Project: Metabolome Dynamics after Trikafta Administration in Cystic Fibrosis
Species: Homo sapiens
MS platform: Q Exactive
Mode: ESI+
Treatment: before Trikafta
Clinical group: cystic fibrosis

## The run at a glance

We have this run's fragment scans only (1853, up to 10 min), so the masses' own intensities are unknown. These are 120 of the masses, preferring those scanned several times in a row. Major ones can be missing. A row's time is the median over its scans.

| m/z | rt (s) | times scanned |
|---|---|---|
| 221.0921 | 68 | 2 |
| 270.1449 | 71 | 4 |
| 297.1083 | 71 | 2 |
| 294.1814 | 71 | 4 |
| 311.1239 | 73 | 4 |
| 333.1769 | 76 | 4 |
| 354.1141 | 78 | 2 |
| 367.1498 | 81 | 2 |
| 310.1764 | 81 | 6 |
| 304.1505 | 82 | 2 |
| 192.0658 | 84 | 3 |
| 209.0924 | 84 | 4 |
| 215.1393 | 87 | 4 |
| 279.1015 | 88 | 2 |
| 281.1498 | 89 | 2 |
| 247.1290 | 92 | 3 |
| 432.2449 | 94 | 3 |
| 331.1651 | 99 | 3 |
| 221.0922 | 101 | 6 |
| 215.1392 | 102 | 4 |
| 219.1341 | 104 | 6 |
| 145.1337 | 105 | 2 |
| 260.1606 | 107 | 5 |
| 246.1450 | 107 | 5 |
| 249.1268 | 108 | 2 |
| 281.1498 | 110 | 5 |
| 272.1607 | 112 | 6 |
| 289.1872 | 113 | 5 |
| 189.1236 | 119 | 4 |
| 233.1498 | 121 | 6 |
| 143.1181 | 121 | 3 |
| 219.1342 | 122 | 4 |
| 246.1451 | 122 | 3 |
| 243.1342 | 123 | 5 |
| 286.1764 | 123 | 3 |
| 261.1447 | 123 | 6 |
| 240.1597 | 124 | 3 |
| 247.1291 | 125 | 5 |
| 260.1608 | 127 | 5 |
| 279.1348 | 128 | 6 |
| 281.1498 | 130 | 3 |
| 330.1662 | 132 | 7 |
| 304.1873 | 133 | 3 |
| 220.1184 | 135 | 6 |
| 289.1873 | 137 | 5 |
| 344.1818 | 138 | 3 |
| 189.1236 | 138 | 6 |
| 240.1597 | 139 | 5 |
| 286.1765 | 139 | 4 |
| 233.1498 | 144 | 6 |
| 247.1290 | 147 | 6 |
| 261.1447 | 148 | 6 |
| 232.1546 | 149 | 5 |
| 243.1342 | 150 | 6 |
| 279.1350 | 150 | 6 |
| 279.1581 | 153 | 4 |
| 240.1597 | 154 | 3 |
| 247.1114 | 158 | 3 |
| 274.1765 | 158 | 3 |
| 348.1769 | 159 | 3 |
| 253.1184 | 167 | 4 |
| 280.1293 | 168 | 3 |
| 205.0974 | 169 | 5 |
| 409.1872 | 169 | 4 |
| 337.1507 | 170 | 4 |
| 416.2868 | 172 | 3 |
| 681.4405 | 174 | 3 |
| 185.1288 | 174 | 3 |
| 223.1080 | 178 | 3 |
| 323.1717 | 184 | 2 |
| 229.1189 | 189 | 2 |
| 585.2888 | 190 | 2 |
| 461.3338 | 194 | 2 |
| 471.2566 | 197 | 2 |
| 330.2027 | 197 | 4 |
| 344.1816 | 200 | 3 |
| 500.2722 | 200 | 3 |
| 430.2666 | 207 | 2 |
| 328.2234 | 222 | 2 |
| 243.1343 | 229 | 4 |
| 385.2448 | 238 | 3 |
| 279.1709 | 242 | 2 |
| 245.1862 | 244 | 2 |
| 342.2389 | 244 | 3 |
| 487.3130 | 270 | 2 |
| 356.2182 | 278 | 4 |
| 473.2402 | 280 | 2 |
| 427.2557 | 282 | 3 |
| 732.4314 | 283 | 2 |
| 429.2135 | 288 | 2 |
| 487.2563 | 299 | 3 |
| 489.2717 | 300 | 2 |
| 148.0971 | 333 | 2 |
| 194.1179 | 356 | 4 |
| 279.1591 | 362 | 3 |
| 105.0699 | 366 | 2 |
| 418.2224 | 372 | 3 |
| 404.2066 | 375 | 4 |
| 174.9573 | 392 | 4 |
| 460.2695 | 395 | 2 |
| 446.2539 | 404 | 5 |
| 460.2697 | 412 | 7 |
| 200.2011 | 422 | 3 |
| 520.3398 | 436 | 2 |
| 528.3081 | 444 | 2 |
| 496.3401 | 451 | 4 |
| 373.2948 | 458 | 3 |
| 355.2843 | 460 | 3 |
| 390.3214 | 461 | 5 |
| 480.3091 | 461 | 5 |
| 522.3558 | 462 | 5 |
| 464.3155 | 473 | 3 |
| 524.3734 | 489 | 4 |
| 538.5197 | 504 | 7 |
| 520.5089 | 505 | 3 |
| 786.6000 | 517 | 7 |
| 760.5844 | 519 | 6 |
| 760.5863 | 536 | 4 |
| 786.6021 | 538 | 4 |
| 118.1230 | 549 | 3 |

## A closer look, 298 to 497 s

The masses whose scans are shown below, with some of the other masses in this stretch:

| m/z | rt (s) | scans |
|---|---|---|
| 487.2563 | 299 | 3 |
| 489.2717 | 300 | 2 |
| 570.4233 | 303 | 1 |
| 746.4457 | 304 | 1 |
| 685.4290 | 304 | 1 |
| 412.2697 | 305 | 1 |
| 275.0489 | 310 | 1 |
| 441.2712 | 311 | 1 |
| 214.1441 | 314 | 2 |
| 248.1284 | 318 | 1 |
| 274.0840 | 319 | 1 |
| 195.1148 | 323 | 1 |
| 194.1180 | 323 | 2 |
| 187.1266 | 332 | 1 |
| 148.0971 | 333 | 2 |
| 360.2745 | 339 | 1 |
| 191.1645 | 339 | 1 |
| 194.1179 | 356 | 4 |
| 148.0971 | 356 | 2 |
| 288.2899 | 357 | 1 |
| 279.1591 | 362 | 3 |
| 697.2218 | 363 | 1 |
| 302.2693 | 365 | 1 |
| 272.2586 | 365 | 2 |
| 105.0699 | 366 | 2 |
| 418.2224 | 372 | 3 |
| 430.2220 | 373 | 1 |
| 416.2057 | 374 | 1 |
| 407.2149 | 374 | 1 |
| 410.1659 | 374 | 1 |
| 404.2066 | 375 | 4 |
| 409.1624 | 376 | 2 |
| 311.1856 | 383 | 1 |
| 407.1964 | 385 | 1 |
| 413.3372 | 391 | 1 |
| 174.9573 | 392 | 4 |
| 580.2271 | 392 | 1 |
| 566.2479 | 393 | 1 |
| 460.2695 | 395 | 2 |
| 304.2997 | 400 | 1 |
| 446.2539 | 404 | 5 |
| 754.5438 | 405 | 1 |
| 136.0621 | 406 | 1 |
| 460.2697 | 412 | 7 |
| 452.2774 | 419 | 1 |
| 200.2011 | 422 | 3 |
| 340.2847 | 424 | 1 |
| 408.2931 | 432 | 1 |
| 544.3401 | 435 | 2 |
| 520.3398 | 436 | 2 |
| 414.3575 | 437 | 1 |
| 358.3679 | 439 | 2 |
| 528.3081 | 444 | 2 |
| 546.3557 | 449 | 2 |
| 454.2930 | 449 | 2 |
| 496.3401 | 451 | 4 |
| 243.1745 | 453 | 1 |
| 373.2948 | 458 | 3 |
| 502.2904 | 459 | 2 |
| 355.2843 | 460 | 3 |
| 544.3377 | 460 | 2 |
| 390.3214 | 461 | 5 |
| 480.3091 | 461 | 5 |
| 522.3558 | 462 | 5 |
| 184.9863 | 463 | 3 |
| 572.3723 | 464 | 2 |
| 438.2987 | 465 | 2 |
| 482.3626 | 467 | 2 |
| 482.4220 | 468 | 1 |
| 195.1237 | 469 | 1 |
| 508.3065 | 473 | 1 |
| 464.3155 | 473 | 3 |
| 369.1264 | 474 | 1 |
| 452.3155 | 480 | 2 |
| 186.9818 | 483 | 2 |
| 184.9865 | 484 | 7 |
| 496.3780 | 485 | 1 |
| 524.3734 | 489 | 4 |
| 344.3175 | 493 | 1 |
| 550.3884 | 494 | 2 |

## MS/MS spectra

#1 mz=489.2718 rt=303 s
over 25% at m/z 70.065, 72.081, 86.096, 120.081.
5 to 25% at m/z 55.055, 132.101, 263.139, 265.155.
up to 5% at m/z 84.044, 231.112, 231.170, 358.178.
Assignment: C25H37N4O6+; most likely C25H36N4O6 as [M+H]+. No structure assigned.
Assigned peaks: 55.055 C4H7+; 70.065 C4H8N+; 72.081 C4H10N+; 84.044 C4H6NO+; 86.096 C5H12N+; 120.081 C8H10N+; 132.101 C6H14NO2+; 231.112 C13H15N2O2+; 231.170 C11H23N2O3+; 263.139 C14H19N2O3+; 265.155 C14H21N2O3+

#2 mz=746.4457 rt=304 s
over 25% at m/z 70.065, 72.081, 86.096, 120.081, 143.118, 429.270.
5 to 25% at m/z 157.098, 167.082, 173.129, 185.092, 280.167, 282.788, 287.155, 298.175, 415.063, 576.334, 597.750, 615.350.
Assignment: C37H60N7O9+; most likely C37H59N7O9 as [M+H]+. No structure assigned.
Assigned peaks: 70.065 C4H8N+; 72.081 C4H10N+; 86.096 C5H12N+; 120.081 C8H10N+; 143.118 C7H15N2O+; 157.098 C7H13N2O2+; 167.082 C8H11N2O2+; 173.129 C8H17N2O2+; 185.092 C8H13N2O3+; 287.155 C20H19N2+; 298.175 C14H24N3O4+; 429.270 C20H37N4O6+; 615.350 C31H47N6O7+

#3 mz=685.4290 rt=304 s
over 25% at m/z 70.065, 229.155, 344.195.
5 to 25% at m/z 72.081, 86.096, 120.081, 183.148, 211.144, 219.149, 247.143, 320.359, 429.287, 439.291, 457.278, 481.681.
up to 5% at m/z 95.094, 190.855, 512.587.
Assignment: C36H57N6O7+; most likely C36H56N6O7 as [M+H]+. No structure assigned. Class: Polypeptides.
Assigned peaks: 70.065 C4H8N+; 72.081 C4H10N+; 86.096 C5H12N+; 120.081 C8H10N+; 183.148 C10H19N2O+; 211.144 C11H19N2O2+; 219.149 C13H19N2O+; 229.155 C11H21N2O3+; 247.143 C14H19N2O2+; 429.287 C24H37N4O3+; 439.291 C22H39N4O5+

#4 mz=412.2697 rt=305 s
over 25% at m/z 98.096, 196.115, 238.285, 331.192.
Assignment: Tentative composition C22H38NO6+.

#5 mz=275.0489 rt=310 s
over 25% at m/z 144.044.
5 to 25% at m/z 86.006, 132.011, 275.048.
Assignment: C13H11N2O3S+; most likely C13H10N2O3S as [M+H]+. No structure assigned.
Possible structures for C13H10N2O3S [M+H]+ (probability): Indolokine A4, O=C(C1=NC(C(=O)O)CS1)c1c[nH]c2ccccc12: 0.49; not listed: 0.51
Assigned peaks: 86.006 C3H4NS+; 132.011 C4H6NO2S+; 144.044 C9H6NO+; 275.048 C13H11N2O3S+ (precursor)

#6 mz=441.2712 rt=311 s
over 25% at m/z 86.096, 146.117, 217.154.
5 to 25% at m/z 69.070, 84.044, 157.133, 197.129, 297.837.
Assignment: C21H37N4O6+; most likely C21H36N4O6 as [M+H]+. No structure assigned. Class: Polypeptides.
Possible structures for C21H36N4O6 [M+H]+ (probability): CCC(C)C(NC(=O)C1CCC(=O)N1)C(=O)NC(C)C(=O)NC(CC(C)C)C(=O)OC (in silico): 0.13; CCC(C)C(NC(=O)C1CCC(=O)N1)C(=O)NC(C)C(=O)NC(C(=O)OC)C(C)CC (in silico): 0.05; not listed: 0.82
Assigned peaks: 69.070 C5H9+; 84.044 C4H6NO+; 86.096 C5H12N+; 146.117 C7H16NO2+; 157.133 C8H17N2O+; 197.129 C10H17N2O2+; 217.154 C10H21N2O3+

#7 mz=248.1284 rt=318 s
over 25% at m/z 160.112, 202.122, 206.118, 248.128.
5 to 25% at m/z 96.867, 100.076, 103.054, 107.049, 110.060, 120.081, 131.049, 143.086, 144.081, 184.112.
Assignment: C14H18NO3+; most likely C14H17NO3 as [M+H]+. No structure assigned. Class: Carboxylic acids and derivatives.
Possible structures for C14H17NO3 [M+H]+ (probability): 2-(4-oxopent-2-en-2-ylamino)-3-phenylpropanoic acid, CC(=O)C=C(C)NC(Cc1ccccc1)C(=O)O: 0.44; not listed: 0.56
Assigned peaks: 100.076 C5H10NO+; 103.054 C8H7+; 107.049 C7H7O+; 110.060 C6H8NO+; 120.081 C8H10N+; 131.049 C9H7O+; 143.086 C11H11+; 144.081 C10H10N+; 160.112 C11H14N+; 184.112 C13H14N+; 202.122 C13H16NO+; 206.118 C12H16NO2+; 248.128 C14H18NO3+ (precursor)

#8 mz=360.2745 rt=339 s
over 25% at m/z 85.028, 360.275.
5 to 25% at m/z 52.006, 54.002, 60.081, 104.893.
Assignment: [M+H]+ of CAR 12:0;O, C19H37NO5 (rule-based lipid annotation).
Assigned peaks: 60.081 C3H10N+; 85.028 C4H5O2+; 360.275 C19H38NO5+ (precursor)

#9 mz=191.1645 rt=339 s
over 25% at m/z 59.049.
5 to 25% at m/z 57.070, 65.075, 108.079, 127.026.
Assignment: C10H23O3+; most likely C10H22O3 as [M+H]+. No structure assigned. Class: Organooxygen compounds.
Possible structures for C10H22O3 [M+H]+ (probability): 3-(3-butoxypropoxy)propan-1-ol, CCCCOCCCOCCCO (in silico): 0.13; 3-[3-(2-methylpropoxy)propoxy]propan-1-ol, CC(C)COCCCOCCCO: 0.04; 2-(3-butoxypropoxy)propan-2-ol, CCCCOCCCOC(C)(C)O: 0.03; not listed: 0.80
Assigned peaks: 57.070 C4H9+; 59.049 C3H7O+

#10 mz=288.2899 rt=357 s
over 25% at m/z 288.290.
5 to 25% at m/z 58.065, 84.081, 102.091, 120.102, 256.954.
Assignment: The ion is C17H38NO2+.
Possible structures for C17H38NO2 [M]+ (probability): 2,3-dihydroxypropyl-dodecyl-dimethylazanium, CCCCCCCCCCCC[N+](C)(C)CC(O)CO: 0.18; not listed: 0.82
Assigned peaks: 58.065 C3H8N+; 84.081 C5H10N+; 102.091 C5H12NO+; 120.102 C5H14NO2+; 288.290 C17H38NO2+ (precursor)

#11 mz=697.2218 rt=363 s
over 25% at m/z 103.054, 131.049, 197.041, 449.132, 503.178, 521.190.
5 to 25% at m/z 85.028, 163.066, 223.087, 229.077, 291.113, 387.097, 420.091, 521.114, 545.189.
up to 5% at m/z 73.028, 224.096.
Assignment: C32H36F3N2O12+; most likely C32H35F3N2O12 as [M+H]+. No structure assigned. Class: Indoles and derivatives.
Possible structures for C32H35F3N2O12 [M+H]+ (probability): CC(C)(CO)c1cc2cc(NC(=O)C3(c4ccc5c(c4)OC(F)(F)O5)CC3)c(F)cc2n1CC(O)COC1OC(C(=O)O)C(O)C(O)C1O (in silico): 0.07; CC(C)(COC1OC(C(=O)O)C(O)C(O)C1O)c1cc2cc(NC(=O)C3(c4ccc5c(c4)OC(F)(F)O5)CC3)c(F)cc2n1CC(O)CO (in silico): 0.07; not listed: 0.86
Assigned peaks: 73.028 C3H5O2+; 85.028 C4H5O2+; 103.054 C8H7+; 131.049 C9H7O+; 163.066 C9H8FN2+; 449.132 C22H20F3N2O5+; 521.190 C26H28F3N2O6+

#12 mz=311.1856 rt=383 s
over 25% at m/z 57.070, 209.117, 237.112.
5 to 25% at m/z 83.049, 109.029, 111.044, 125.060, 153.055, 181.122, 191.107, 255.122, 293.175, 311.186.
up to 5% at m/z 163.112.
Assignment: The ion is C17H27O5+.
Assigned peaks: 57.070 C4H9+; 83.049 C5H7O+; 109.029 C6H5O2+; 111.044 C6H7O2+; 125.060 C7H9O2+; 153.055 C8H9O3+; 163.112 C11H15O+; 181.122 C11H17O2+; 191.107 C12H15O2+; 209.117 C12H17O3+; 237.112 C13H17O4+; 255.122 C13H19O5+; 293.175 C17H25O4+; 311.186 C17H27O5+ (precursor)

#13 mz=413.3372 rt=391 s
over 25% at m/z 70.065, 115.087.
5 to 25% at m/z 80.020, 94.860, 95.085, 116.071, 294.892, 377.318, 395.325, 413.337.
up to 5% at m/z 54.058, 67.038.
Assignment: C23H45N2O4+; most likely C23H44N2O4 as [M+H]+. No structure assigned. Class: Carboxylic acids and derivatives.
Assigned peaks: 70.065 C4H8N+; 95.085 C7H11+; 115.087 C5H11N2O+; 116.071 C5H10NO2+; 377.318 C23H41N2O2+; 395.325 C23H43N2O3+; 413.337 C23H45N2O4+ (precursor)

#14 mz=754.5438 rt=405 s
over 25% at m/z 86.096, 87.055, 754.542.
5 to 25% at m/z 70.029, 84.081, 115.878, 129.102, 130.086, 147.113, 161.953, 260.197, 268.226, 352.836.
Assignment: The ion is C38H72N7O8+.
Assigned peaks: 70.029 C3H4NO+; 84.081 C5H10N+; 86.096 C5H12N+; 87.055 C3H7N2O+; 129.102 C6H13N2O+; 130.086 C6H12NO2+; 147.113 C6H15N2O2+; 260.197 C12H26N3O3+; 268.226 C16H30NO2+; 754.542 C38H72N7O8+ (precursor)

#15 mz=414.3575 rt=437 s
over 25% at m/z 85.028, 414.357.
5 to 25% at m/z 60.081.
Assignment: The ion is C24H48NO4+. Class: Fatty Acyls.
Assigned peaks: 60.081 C3H10N+; 85.028 C4H5O2+; 414.357 C24H48NO4+ (precursor)

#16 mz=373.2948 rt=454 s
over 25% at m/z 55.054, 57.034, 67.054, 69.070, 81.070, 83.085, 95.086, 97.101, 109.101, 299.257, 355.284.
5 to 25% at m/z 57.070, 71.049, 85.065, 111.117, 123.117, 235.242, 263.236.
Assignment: Probably MG 18:1;O, C21H40O5, as [M+H]+.
Assigned peaks: 55.054 C4H7+; 57.034 C3H5O+; 57.070 C4H9+; 67.054 C5H7+; 69.070 C5H9+; 71.049 C4H7O+; 81.070 C6H9+; 83.085 C6H11+; 85.065 C5H9O+; 95.086 C7H11+; 97.101 C7H13+; 109.101 C8H13+; 111.117 C8H15+; 123.117 C9H15+; 235.242 C17H31+; 263.236 C18H31O+; 355.284 C21H39O4+

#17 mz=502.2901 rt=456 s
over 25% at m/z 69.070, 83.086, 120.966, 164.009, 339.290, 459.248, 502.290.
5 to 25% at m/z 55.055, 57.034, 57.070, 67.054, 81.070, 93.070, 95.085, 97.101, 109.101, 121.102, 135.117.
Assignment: C23H46NNaO7P+; most likely C23H46NO7P as [M+Na]+. No structure assigned. Class: Glycerophospholipids.
Assigned peaks: 55.055 C4H7+; 57.034 C3H5O+; 57.070 C4H9+; 67.054 C5H7+; 69.070 C5H9+; 81.070 C6H9+; 83.086 C6H11+; 93.070 C7H9+; 95.085 C7H11+; 97.101 C7H13+; 109.101 C8H13+; 121.102 C9H13+; 135.117 C10H15+; 164.009 C2H8NNaO4P+; 339.290 C21H39O3+; 459.248 C21H41NaO7P+; 502.290 C23H46NNaO7P+ (precursor)

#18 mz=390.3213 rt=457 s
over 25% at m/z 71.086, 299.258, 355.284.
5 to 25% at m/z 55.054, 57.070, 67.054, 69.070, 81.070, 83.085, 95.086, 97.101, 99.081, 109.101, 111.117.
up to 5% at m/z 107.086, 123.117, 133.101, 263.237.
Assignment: Appears at about the same time as scan 16, and the two masses fit one molecule, C21H40O5, as [M+H]+ there and [M+NH4]+ here. A weak lead: MG 18:1;O, C21H40O5, [M+NH4]+.
Assigned peaks: 55.054 C4H7+; 57.070 C4H9+; 67.054 C5H7+; 69.070 C5H9+; 71.086 C5H11+; 81.070 C6H9+; 83.085 C6H11+; 95.086 C7H11+; 97.101 C7H13+; 99.081 C6H11O+; 107.086 C8H11+; 109.101 C8H13+; 111.117 C8H15+; 123.117 C9H15+; 133.101 C10H13+; 263.237 C18H31O+; 299.258 C18H35O3+; 355.284 C21H39O4+

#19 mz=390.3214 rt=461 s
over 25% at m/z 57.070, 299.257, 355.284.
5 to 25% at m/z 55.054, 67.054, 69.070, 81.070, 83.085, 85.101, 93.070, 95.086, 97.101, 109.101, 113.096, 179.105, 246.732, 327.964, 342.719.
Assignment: Elutes with scan 16, and the two masses fit one molecule, C21H40O5, as [M+H]+ there and [M+NH4]+ here. A weak lead: MG 18:1;O, C21H40O5, [M+NH4]+.
Assigned peaks: 55.054 C4H7+; 57.070 C4H9+; 67.054 C5H7+; 69.070 C5H9+; 81.070 C6H9+; 83.085 C6H11+; 85.101 C6H13+; 93.070 C7H9+; 95.086 C7H11+; 97.101 C7H13+; 109.101 C8H13+; 113.096 C7H13O+; 299.257 C18H35O3+; 355.284 C21H39O4+

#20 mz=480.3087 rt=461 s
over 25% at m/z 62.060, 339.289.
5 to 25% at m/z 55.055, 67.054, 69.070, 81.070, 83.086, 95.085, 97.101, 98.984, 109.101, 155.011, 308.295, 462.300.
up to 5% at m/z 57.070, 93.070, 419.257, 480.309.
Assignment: Elutes with scan 17, and together they fit one molecule, C23H46NO7P, as [M+Na]+ there and [M+H]+ here. lysophosphatidylethanolamine; LPE 18:1; C23H46NO7P; [M+H]+. The chain is known only by its carbons and double bonds.
Assigned peaks: 55.055 C4H7+; 57.070 C4H9+; 62.060 C2H8NO+; 67.054 C5H7+; 69.070 C5H9+; 81.070 C6H9+; 83.086 C6H11+; 93.070 C7H9+; 95.085 C7H11+; 97.101 C7H13+; 98.984 H4O4P+; 109.101 C8H13+; 155.011 C3H8O5P+; 308.295 C20H38NO+; 339.289 C21H39O3+; 419.257 C21H40O6P+; 462.300 C23H45NO6P+; 480.309 C23H47NO7P+ (precursor)

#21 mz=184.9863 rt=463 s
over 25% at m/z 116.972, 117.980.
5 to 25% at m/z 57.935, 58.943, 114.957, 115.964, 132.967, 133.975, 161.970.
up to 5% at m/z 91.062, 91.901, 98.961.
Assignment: Reads as inorganic or metal-containing ion.

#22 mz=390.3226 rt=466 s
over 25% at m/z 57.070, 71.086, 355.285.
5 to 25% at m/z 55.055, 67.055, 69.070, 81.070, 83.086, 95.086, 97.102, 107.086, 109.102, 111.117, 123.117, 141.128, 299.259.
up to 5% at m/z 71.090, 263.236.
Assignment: This mass peaks at the same time as that of scan 16, and together they fit one molecule, C21H40O5, as [M+H]+ there and [M+NH4]+ here. A weak lead: MG 18:1;O, C21H40O5, [M+NH4]+.
Assigned peaks: 55.055 C4H7+; 57.070 C4H9+; 67.055 C5H7+; 69.070 C5H9+; 71.086 C5H11+; 81.070 C6H9+; 83.086 C6H11+; 95.086 C7H11+; 97.102 C7H13+; 107.086 C8H11+; 109.102 C8H13+; 111.117 C8H15+; 123.117 C9H15+; 141.128 C9H17O+; 263.236 C18H31O+; 299.259 C18H35O3+; 355.285 C21H39O4+

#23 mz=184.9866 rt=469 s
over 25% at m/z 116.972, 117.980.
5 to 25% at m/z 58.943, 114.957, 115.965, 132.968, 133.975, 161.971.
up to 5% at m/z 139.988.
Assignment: Reads as inorganic or metal-containing ion.

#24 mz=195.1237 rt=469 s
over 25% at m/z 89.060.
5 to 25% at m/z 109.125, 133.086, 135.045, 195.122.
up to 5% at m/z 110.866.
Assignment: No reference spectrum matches. Formula candidates: C8H19O5+, score 0.28. Small ions: 133.086 C6H13O3+, 89.060 C4H9O2+.

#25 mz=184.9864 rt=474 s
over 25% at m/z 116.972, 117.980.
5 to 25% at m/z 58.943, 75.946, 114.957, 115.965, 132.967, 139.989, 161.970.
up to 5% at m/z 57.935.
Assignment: Reads as inorganic or metal-containing ion.

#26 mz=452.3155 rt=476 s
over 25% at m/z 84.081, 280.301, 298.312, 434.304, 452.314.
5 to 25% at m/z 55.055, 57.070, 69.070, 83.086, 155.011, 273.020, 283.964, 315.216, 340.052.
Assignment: A weak lead: LPE O-17:1, C22H46NO6P, [M+H]+.
Assigned peaks: 55.055 C4H7+; 57.070 C4H9+; 69.070 C5H9+; 83.086 C6H11+; 84.081 C5H10N+; 155.011 C3H8O5P+; 280.301 C19H38N+; 434.304 C22H45NO5P+; 452.314 C22H47NO6P+ (precursor)

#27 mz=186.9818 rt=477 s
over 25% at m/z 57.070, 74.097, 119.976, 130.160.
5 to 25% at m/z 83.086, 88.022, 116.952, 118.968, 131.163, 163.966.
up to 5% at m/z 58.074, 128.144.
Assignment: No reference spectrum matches. No formula scored well.

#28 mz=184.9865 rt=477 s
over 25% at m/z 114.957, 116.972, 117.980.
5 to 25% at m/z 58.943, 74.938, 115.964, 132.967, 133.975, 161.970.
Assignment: Reads as inorganic or metal-containing ion.

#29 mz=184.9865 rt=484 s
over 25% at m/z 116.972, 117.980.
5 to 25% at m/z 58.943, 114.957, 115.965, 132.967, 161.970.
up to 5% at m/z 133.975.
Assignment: Reads as inorganic or metal-containing ion.

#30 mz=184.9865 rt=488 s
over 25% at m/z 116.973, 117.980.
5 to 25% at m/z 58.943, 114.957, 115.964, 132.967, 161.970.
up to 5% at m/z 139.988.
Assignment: Reads as inorganic or metal-containing ion.

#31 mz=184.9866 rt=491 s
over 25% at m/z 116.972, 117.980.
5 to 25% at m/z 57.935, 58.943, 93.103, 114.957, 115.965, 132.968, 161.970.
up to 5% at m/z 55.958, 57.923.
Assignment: Reads as inorganic or metal-containing ion.

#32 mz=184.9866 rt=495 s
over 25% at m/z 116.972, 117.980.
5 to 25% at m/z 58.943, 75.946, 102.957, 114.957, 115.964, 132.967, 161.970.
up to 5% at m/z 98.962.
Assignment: Reads as inorganic or metal-containing ion.

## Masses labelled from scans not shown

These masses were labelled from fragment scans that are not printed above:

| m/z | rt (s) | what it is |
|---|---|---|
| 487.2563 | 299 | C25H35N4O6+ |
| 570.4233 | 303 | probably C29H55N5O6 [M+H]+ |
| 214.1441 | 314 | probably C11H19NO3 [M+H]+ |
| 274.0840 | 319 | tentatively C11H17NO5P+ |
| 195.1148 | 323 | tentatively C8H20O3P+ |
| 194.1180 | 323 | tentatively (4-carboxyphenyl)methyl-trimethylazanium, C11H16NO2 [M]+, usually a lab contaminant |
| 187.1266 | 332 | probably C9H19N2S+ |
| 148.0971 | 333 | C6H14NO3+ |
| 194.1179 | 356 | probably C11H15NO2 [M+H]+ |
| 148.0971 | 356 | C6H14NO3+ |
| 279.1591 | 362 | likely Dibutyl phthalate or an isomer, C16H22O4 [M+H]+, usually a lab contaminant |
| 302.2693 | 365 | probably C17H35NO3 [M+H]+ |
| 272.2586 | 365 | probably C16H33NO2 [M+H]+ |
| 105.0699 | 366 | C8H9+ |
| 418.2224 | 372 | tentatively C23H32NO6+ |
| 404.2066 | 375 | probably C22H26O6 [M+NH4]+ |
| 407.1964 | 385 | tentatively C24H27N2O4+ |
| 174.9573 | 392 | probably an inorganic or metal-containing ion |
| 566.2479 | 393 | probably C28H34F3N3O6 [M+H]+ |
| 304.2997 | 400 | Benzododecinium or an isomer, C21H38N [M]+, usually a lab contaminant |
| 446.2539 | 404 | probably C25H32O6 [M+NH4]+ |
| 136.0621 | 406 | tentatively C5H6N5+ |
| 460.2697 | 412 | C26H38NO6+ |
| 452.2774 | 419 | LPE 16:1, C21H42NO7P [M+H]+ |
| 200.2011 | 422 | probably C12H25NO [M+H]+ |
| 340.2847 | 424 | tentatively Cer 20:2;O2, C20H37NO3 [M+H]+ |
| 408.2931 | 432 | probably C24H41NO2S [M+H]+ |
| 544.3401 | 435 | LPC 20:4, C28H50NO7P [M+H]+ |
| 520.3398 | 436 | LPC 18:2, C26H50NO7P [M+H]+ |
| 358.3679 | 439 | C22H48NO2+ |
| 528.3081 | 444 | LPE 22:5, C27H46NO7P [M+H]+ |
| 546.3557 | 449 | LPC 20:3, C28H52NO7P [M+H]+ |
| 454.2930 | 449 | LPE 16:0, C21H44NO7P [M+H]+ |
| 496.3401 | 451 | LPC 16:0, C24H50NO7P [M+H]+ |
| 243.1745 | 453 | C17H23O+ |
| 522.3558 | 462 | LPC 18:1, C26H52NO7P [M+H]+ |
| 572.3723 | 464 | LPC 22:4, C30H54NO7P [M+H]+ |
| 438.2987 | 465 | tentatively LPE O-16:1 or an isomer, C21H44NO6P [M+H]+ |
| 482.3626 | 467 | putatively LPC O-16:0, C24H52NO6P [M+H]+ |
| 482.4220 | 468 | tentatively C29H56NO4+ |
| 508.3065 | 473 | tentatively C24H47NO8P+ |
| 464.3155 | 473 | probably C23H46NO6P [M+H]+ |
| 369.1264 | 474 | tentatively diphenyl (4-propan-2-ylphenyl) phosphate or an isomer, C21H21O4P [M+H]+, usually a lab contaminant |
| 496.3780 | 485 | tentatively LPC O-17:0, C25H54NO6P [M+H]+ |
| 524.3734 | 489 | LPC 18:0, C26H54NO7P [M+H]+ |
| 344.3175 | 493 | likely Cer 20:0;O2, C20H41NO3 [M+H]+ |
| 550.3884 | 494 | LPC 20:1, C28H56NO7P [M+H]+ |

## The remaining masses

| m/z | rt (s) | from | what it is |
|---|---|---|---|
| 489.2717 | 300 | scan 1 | probably C25H36N4O6 [M+H]+ |
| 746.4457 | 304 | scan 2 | probably C37H59N7O9 [M+H]+ |
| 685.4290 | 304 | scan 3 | probably C36H56N6O7 [M+H]+ |
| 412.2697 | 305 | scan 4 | tentatively C22H38NO6+ |
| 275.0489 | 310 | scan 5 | probably C13H10N2O3S [M+H]+ |
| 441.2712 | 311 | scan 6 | probably C21H36N4O6 [M+H]+ |
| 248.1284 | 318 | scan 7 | probably C14H17NO3 [M+H]+ |
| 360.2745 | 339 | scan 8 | CAR 12:0;O, C19H37NO5 [M+H]+ |
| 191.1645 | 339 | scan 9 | probably C10H22O3 [M+H]+ |
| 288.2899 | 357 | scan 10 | C17H38NO2+ |
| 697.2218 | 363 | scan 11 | probably C32H35F3N2O12 [M+H]+ |
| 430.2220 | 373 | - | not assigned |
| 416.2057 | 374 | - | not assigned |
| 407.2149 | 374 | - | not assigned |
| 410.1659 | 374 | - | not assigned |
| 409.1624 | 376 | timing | probably [M+Na]+ of the molecule that gives 404.2066 (C22H26O6) |
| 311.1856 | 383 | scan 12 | C17H27O5+ |
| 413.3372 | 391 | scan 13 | probably C23H44N2O4 [M+H]+ |
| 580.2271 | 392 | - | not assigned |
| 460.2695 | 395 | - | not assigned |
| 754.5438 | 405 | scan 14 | C38H72N7O8+ |
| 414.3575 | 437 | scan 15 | C24H48NO4+ |
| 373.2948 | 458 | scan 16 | likely MG 18:1;O, C21H40O5 [M+H]+ |
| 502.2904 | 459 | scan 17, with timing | probably [M+Na]+ of the molecule that gives 480.3091 (LPE 18:1) |
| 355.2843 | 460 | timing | probably [M+H-H2O]+ of the molecule that gives 373.2948 (likely MG 18:1;O) |
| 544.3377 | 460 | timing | probably [M+Na]+ of the molecule that gives 522.3558 (LPC 18:1) |
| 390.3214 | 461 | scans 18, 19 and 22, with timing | probably [M+NH4]+ of the molecule that gives 373.2948 (likely MG 18:1;O) |
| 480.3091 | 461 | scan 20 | LPE 18:1, C23H46NO7P [M+H]+ |
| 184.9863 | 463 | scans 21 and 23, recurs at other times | probably an inorganic or metal-containing ion (perhaps background, or a peak's tail) |
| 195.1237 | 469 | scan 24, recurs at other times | not assigned (perhaps background, or a peak's tail) |
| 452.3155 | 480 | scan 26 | tentatively LPE O-17:1, C22H46NO6P [M+H]+ |
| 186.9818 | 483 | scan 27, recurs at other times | not assigned (perhaps background, or a peak's tail) |
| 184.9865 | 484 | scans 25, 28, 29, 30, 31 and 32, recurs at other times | probably an inorganic or metal-containing ion (perhaps background, or a peak's tail) |

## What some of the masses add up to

- At 375 s, 2 masses probably come from one molecule, C22H26O6: 404.2066 [M+NH4]+ and 409.1624 [M+Na]+.
- At 458 s, 3 masses probably come from one molecule, likely MG 18:1;O (C21H40O5): 373.2948 [M+H]+, 390.3214 [M+NH4]+ and 355.2843 [M+H-H2O]+.
- At 461 s, 2 masses probably come from one molecule, LPE 18:1 (C23H46NO7P): 480.3091 [M+H]+ and 502.2904 [M+Na]+.
- At 462 s, 2 masses probably come from one molecule, LPC 18:1 (C26H52NO7P): 522.3558 [M+H]+ and 544.3377 [M+Na]+.